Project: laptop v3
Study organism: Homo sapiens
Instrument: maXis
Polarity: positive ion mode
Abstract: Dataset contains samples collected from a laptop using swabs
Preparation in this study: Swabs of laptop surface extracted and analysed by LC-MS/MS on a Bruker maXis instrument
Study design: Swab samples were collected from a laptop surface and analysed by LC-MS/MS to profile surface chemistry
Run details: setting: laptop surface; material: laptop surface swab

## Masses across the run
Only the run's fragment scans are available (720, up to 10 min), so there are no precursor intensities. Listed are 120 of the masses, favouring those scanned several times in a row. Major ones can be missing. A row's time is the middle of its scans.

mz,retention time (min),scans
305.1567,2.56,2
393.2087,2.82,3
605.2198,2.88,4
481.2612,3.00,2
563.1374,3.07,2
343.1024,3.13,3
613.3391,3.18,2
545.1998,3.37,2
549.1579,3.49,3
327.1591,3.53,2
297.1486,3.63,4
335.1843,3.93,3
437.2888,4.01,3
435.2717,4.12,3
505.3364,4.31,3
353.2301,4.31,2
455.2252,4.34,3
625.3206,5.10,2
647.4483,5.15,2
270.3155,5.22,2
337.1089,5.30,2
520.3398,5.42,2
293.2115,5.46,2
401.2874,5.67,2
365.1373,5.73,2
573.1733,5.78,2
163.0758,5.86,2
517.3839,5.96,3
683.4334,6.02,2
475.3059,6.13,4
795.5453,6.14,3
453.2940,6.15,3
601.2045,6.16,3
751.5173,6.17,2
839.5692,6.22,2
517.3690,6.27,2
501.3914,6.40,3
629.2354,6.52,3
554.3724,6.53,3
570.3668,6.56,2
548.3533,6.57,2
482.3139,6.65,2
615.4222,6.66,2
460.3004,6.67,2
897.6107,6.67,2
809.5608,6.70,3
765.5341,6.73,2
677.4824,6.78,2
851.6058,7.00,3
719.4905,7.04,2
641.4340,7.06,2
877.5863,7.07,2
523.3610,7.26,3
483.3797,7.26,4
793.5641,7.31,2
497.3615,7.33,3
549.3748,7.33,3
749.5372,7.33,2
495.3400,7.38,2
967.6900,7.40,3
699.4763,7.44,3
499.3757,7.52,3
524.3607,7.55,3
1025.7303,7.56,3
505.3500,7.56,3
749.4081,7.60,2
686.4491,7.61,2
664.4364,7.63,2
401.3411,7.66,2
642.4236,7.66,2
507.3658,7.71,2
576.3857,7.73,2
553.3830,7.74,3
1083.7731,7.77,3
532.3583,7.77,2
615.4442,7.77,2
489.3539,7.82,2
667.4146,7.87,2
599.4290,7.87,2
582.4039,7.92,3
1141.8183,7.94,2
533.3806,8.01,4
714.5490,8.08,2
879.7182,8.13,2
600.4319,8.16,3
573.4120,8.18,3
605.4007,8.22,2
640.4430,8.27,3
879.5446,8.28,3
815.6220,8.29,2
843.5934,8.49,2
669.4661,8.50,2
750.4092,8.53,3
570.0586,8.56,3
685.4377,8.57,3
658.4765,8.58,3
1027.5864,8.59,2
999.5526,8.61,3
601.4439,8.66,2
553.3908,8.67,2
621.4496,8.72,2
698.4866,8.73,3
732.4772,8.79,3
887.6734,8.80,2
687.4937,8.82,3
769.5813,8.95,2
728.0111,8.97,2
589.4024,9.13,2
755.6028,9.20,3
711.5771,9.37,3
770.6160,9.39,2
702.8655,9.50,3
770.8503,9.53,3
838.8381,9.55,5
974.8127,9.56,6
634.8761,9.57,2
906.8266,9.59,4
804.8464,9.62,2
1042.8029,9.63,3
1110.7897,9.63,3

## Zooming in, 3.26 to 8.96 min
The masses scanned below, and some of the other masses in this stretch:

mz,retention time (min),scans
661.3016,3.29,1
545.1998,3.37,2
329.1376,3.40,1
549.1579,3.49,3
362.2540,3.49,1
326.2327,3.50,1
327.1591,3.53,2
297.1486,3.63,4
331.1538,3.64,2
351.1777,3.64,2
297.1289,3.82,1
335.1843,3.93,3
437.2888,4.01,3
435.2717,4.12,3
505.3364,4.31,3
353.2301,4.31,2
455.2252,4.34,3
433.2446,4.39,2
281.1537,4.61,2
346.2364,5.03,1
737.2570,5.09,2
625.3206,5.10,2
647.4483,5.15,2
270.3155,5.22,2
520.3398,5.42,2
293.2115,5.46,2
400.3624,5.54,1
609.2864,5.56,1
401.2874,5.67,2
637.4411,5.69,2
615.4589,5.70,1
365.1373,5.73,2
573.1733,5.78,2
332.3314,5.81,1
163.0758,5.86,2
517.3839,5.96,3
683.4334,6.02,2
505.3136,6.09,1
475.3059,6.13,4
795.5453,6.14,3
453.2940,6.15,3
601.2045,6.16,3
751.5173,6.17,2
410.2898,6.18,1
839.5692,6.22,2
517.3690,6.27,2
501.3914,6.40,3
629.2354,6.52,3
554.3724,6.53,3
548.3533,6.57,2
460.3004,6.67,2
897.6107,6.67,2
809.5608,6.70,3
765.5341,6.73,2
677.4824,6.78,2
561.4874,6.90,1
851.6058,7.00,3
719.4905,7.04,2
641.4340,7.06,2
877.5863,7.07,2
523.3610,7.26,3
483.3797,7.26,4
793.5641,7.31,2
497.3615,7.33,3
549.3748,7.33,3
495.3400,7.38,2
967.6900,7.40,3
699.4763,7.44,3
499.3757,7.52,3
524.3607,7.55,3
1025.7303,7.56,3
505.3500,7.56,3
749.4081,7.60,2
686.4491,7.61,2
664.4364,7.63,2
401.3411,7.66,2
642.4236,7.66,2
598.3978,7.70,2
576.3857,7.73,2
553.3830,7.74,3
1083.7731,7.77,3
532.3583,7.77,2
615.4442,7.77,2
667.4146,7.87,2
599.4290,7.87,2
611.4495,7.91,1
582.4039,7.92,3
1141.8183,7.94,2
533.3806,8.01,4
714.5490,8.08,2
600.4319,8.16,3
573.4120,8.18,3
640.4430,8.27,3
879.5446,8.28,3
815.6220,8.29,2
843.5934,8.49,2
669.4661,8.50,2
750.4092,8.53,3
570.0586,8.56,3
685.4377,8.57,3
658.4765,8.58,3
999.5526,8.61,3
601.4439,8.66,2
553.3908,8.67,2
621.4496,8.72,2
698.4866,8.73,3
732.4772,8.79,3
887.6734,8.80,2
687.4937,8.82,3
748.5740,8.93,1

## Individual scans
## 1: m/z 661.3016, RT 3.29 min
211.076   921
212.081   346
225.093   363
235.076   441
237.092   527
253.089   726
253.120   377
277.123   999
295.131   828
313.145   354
The ion is C38H45O10+. A better scan would help confirm this.

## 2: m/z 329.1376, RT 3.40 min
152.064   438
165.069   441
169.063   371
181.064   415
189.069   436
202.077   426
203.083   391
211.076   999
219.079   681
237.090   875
Ion C19H21O5+, likely [M+H]+ of C19H20O5; structure open. (p = 0.83).
Assigned peaks:
237.090 C16H13O2+
219.079 C16H11O+
211.076 C14H11O2+
202.077 C16H10+•
181.064 C13H9O+
165.069 C13H9+
Structure candidates for C19H20O5 [M+H]+, most likely first:
O=C1CCc2ccc(O)c(c2)-c2cc(ccc2O)CC(O)C(O)C1 0.07
Casuarinondiol, O=C1CCC(O)Cc2ccc(O)c(c2)-c2cc(ccc2O)CC1O 0.06
none of these 0.87

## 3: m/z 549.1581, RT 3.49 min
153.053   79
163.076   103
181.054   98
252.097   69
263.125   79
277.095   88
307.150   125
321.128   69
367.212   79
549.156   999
Ion formula probably C24H30NaO13+. A better scan would help confirm this.

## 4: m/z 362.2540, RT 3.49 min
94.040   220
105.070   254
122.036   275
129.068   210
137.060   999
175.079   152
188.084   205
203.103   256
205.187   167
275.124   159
Ion formula probably C18H36NO6+. Another ion of the same compound would help confirm this.

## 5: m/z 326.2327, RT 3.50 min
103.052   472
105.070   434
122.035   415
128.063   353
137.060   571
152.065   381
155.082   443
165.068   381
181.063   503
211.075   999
Ion formula probably C18H32NO4+. Much of the strong signal is not assigned to this ion.

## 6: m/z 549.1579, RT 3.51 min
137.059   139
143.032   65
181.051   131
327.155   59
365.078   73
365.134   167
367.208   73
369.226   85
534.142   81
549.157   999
Ion formula probably C24H30NaO13+. A better scan would help confirm this.

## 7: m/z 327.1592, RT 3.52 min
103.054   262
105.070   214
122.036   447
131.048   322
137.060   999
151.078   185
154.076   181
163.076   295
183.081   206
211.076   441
Ion C20H23O4+, likely [M+H]+ of C20H22O4; structure open. (p = 0.78).
Assigned peaks:
211.076 C14H11O2+
183.081 C13H11O+
137.060 C8H9O2+
131.048 C9H7O+
122.036 C7H6O2+•
105.070 C8H9+
103.054 C8H7+

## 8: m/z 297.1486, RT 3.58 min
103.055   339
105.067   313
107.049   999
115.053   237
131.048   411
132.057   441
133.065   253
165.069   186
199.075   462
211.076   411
Ion C19H21O3+, likely [M+H]+ of C19H20O3; structure open. (p = 0.89).
Assigned peaks:
211.076 C14H11O2+
199.075 C13H11O2+
165.069 C13H9+
133.065 C9H9O+
132.057 C9H8O+•
131.048 C9H7O+
107.049 C7H7O+
Structure candidates for C19H20O3 [M+H]+, most likely first:
acerogenin C, O=C1CCCCc2ccc(O)c(c2)Oc2ccc(cc2)CC1 0.15
Acerogenin L, O=C1CCCCc2ccc(cc2)Oc2cc(ccc2O)CC1 0.11
none of these 0.74

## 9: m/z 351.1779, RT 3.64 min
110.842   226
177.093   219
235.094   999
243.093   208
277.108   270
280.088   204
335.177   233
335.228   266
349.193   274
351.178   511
Ion formula probably C17H28NaO6+. A better scan would help confirm this.

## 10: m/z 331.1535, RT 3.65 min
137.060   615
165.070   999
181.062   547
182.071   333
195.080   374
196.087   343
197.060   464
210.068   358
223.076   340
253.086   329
The ion is C19H23O5+. (p = 1.00).
Assigned peaks:
253.086 C16H13O3+
210.068 C14H10O2+•
197.060 C13H9O2+
196.087 C14H12O+•
195.080 C14H11O+
165.070 C13H9+
137.060 C8H9O2+

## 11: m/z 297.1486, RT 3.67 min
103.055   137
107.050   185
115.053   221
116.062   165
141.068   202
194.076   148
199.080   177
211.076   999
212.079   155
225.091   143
Ion C19H21O3+, likely [M+H]+ of C19H20O3; structure open.

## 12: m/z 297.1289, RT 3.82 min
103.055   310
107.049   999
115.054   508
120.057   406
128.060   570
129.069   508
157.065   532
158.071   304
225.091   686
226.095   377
By mass alone: 129.069 C10H9+, 115.054 C9H7+, 103.055 C8H7+.

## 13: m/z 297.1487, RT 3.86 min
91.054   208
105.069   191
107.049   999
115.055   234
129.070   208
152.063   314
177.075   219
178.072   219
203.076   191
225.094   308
Ion formula probably C19H21O3+.

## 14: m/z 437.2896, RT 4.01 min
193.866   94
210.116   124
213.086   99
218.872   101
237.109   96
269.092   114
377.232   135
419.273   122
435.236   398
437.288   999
Unknown.

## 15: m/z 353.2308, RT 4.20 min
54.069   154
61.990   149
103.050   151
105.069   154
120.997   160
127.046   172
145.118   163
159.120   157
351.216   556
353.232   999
By mass alone: 103.050 C3H7N2O2+.

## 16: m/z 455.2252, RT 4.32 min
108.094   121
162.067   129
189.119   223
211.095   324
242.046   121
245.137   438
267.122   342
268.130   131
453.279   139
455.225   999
Ion formula probably C21H36NaO9+. A better scan would help confirm this.

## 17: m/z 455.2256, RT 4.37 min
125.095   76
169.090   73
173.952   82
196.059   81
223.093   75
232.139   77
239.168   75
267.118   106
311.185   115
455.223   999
Ion formula probably C21H36NaO9+. A better scan would help confirm this.

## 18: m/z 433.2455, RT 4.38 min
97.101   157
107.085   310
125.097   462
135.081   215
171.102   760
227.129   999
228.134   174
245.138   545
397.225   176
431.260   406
Losses from the precursor: 2 H2O to 397.225. By mass alone: 171.102 C9H15O3+, 135.081 C9H11O+, 97.101 C7H13+.

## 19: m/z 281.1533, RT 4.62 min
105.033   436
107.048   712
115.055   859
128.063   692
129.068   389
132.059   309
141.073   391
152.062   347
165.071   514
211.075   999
The ion is C19H21O2+. (p = 0.96).
Assigned peaks:
211.075 C14H11O2+
152.062 C12H8+•
128.063 C10H8+•
115.055 C9H7+
107.048 C7H7O+
105.033 C7H5O+

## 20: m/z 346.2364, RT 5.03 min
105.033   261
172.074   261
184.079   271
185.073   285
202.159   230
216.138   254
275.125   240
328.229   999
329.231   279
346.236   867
Ion formula probably C21H32NO3+.

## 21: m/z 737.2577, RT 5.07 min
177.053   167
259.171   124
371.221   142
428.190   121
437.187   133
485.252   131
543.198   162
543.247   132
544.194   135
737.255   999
Ion formula probably C40H42NaO12+. A better scan would help confirm this.

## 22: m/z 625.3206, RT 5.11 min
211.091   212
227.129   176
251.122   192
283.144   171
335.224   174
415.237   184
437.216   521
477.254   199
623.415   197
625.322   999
Ion formula probably C30H50NaO12+. A better scan would help confirm this.

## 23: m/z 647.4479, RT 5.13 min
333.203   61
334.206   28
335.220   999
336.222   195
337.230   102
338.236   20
The ion is C36H64NaO8+. (p = 0.98).
Assigned peaks:
333.203 C18H30NaO4+

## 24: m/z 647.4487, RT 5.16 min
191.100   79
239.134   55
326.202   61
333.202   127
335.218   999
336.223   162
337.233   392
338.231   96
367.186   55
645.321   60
Ion formula probably C36H64NaO8+. (p = 0.78).
Assigned peaks:
337.233 C18H34NaO4+
335.218 C18H32NaO4+
333.202 C18H30NaO4+

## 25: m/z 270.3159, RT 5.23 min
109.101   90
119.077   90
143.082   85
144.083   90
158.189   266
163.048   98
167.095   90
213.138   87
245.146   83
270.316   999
Ion formula probably C18H40N+.

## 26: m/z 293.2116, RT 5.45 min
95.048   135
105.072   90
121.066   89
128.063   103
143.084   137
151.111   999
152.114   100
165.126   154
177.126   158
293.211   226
Ion formula probably C18H29O3+. A better scan would help confirm this. (p = 0.81).
Assigned peaks:
293.211 C18H29O3+ precursor
151.111 C10H15O+
128.063 C10H8+•
121.066 C8H9O+
95.048 C6H7O+

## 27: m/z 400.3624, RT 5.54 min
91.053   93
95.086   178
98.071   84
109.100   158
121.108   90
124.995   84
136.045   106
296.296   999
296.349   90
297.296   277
Ion formula probably C23H47N2O3+. The selected precursor is its M+1 isotope peak. (p = 0.58)

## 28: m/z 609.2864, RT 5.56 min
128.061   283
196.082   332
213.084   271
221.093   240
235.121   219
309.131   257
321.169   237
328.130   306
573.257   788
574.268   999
Ion C29H35F2N10O3+; neutral C29H34F2N10O3, RDBE 17; structure open.
Assigned peaks:
574.268 C29H33FN9O3+
573.257 C29H32FN9O3+•
235.121 C8H16FN4O3+
221.093 C9H10FN6+
128.061 C5H7FN3+

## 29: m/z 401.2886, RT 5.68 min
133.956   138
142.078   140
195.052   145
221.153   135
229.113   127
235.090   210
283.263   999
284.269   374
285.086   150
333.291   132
No confident match or formula.

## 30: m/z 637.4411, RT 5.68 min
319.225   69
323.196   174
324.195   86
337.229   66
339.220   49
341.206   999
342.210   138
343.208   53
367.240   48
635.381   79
Ion formula probably C35H61N2O8+. (p = 0.54).
Assigned peaks:
341.206 C17H29N2O5+
337.229 C22H29N2O+
324.195 C21H26NO2+
323.196 C17H27N2O4+
319.225 C20H31O3+

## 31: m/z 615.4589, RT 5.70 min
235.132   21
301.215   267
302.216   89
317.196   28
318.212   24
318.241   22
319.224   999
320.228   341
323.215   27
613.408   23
The ion is C36H64NaO6+. (p = 0.96). Class: Fatty Acyls.
Assigned peaks:
319.224 C18H32NaO3+

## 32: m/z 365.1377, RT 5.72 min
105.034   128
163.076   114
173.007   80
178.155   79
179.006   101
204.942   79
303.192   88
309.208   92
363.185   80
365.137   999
Ion formula probably C20H22NaO5+. Another ion of the same compound would help confirm this.

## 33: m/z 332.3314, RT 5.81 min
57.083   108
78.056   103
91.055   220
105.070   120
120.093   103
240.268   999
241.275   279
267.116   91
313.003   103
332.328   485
Benzyl-dimethyl-tetradecylammonium, CCCCCCCCCCCCCC[N+](C)(C)Cc1ccccc1 or a close isomer (C23H42N, [M]+). (p = 1.00). Class: Benzene and substituted derivatives.
Assigned peaks:
332.328 C23H42N+ precursor
240.268 C16H34N+
120.093 C9H12+•
105.070 C8H9+
91.055 C7H7+
Structure candidates, most likely first:
Benzyl-dimethyl-tetradecylammonium, CCCCCCCCCCCCCC[N+](C)(C)Cc1ccccc1 as [M]+ 0.44
N-benzylhexadecan-1-amine, CCCCCCCCCCCCCCCCNCc1ccccc1 as [M+H]+ 0.05
none of these 0.51

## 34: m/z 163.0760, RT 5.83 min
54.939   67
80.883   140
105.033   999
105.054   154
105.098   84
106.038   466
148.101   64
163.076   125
Ion C10H11O2+, likely [M+H]+ of C10H10O2; structure open. (p = 0.78).
Assigned peaks:
163.076 C10H11O2+ precursor
105.033 C7H5O+
Structure candidates for C10H10O2 [M+H]+, most likely first:
Benzoylacetone, CC(=O)CC(=O)c1ccccc1 0.41
Allyl benzoate, C=CCOC(=O)c1ccccc1 0.05
1-(7-methoxycyclohepta-1,3,4,6-tetraen-1-yl)ethanone, COC1=CC=C=CC=C1C(C)=O 0.05
none of these 0.49

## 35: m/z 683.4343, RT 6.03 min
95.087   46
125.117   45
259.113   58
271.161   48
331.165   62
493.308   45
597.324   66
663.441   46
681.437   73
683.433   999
Ion formula probably C37H63O11+. A better scan would help confirm this.

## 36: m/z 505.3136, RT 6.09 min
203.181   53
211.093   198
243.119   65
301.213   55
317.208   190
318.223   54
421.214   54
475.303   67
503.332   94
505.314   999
Losses from the precursor: CH2O to 475.303.

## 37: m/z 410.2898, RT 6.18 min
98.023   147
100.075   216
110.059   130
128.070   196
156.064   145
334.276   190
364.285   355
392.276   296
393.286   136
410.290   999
Ion C23H40NO5+, likely [M+H]+ of C23H39NO5; structure open. (p = 0.83).
Assigned peaks:
410.290 C23H40NO5+ precursor
393.286 C23H39NO4+•
364.285 C22H38NO3+
334.276 C21H36NO2+
128.070 C6H10NO2+
110.059 C6H8NO+
100.075 C5H10NO+
98.023 C4H4NO2+

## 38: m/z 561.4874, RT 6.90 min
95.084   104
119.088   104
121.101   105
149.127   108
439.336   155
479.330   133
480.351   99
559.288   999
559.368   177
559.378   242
Ion formula probably C36H65O4+. Much of the strong signal is not assigned to this ion.

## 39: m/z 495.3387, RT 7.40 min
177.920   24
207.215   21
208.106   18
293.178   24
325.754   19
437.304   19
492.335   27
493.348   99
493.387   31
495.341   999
Unassigned.

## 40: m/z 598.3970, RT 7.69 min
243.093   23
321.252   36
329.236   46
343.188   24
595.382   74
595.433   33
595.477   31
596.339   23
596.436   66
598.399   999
No annotation.

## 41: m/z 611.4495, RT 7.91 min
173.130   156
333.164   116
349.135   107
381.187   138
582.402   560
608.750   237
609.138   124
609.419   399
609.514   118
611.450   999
No annotation.

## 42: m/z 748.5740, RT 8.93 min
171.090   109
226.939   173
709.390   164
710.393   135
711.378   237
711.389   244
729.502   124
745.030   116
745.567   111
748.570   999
Ion formula probably C42H79NNaO8+. Another ion of the same compound would help confirm this.

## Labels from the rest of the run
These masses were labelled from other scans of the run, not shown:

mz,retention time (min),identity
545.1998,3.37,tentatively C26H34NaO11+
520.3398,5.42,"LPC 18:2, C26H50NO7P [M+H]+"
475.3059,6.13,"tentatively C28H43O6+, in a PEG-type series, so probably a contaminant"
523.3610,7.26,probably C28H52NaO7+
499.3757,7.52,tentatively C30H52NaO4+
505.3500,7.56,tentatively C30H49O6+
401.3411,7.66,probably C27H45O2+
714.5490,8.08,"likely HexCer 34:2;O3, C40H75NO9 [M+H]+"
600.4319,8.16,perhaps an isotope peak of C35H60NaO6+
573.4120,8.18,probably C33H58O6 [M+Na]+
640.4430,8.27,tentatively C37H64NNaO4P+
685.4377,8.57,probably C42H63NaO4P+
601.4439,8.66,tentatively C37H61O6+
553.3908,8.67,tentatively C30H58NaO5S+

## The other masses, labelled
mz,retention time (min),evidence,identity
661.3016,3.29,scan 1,probably C38H45O10+
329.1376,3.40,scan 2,probably C19H20O5 [M+H]+
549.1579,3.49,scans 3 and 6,tentatively C24H30NaO13+
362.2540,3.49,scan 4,tentatively C18H36NO6+
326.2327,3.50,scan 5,tentatively C18H32NO4+ (the spectrum may be mixed)
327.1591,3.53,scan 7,probably C20H22O4 [M+H]+
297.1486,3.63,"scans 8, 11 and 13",probably C19H20O3 [M+H]+
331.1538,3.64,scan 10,C19H23O5+
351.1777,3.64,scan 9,tentatively C17H28NaO6+
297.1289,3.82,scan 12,unknown
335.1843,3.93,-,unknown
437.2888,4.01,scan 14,unknown
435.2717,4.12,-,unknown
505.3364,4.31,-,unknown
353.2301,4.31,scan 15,unknown
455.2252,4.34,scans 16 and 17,tentatively C21H36NaO9+
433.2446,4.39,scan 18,unknown
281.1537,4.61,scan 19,C19H21O2+
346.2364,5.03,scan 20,tentatively C21H32NO3+
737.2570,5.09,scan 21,tentatively C40H42NaO12+
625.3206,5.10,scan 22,tentatively C30H50NaO12+
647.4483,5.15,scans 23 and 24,C36H64NaO8+
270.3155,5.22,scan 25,tentatively C18H40N+
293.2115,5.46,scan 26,tentatively C18H29O3+
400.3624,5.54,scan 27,perhaps an isotope peak of C23H47N2O3+
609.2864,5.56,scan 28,C29H35F2N10O3+
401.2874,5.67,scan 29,unknown
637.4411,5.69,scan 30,tentatively C35H61N2O8+
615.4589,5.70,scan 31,C36H64NaO6+
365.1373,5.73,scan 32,tentatively C20H22NaO5+
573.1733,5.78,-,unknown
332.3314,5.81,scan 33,"Benzyl-dimethyl-tetradecylammonium or an isomer, C23H42N [M]+, usually a lab contaminant"
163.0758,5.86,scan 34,probably C10H10O2 [M+H]+
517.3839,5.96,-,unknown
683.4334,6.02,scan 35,"tentatively C37H63O11+, in a PEG-type series, so probably a contaminant"
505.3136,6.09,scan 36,unknown
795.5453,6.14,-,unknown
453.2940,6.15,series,"likely an ethoxylated polymer, one of a series 44.026 Da apart in neutral mass"
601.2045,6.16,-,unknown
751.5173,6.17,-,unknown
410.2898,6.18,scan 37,probably C23H39NO5 [M+H]+
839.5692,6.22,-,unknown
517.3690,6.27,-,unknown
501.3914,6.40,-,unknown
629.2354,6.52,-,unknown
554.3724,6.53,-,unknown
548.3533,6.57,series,"likely an ethoxylated polymer, one of a series 44.026 Da apart in neutral mass"
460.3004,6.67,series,"likely an ethoxylated polymer, one of a series 44.026 Da apart in neutral mass"
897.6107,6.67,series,"likely an ethoxylated polymer, one of a series 44.026 Da apart in neutral mass"
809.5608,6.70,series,"likely an ethoxylated polymer, one of a series 44.026 Da apart in neutral mass"
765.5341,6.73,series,"likely an ethoxylated polymer, one of a series 44.026 Da apart in neutral mass"
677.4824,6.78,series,"likely an ethoxylated polymer, one of a series 44.026 Da apart in neutral mass"
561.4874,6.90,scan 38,tentatively C36H65O4+ (the spectrum may be mixed)
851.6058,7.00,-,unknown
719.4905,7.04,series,"likely an ethoxylated polymer, one of a series 44.026 Da apart in neutral mass"
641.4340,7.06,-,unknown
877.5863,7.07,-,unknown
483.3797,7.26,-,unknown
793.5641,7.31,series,"likely an ethoxylated polymer, one of a series 44.026 Da apart in neutral mass"
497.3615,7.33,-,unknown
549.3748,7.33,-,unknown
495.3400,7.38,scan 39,unknown
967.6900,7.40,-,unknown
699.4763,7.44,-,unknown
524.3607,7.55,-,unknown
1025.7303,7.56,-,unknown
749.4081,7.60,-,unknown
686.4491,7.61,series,"likely an ethoxylated polymer, one of a series 44.026 Da apart in neutral mass"
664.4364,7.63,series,"likely an ethoxylated polymer, one of a series 44.026 Da apart in neutral mass"
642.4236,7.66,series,"likely an ethoxylated polymer, one of a series 44.026 Da apart in neutral mass"
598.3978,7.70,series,"likely an ethoxylated polymer, one of a series 44.026 Da apart in neutral mass"
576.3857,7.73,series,"likely an ethoxylated polymer, one of a series 44.026 Da apart in neutral mass"
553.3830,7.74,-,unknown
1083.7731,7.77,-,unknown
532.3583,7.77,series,"likely an ethoxylated polymer, one of a series 44.026 Da apart in neutral mass"
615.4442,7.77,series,"likely an ethoxylated polymer, one of a series 44.026 Da apart in neutral mass"
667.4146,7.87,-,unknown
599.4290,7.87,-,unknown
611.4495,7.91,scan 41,unknown
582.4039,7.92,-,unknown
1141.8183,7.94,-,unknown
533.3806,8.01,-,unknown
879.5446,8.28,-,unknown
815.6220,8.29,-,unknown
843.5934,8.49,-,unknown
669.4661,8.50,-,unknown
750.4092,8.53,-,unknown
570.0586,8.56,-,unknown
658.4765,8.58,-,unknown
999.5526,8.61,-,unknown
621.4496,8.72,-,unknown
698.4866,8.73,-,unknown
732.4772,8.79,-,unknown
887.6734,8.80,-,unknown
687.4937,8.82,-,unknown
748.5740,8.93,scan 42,tentatively C42H79NNaO8+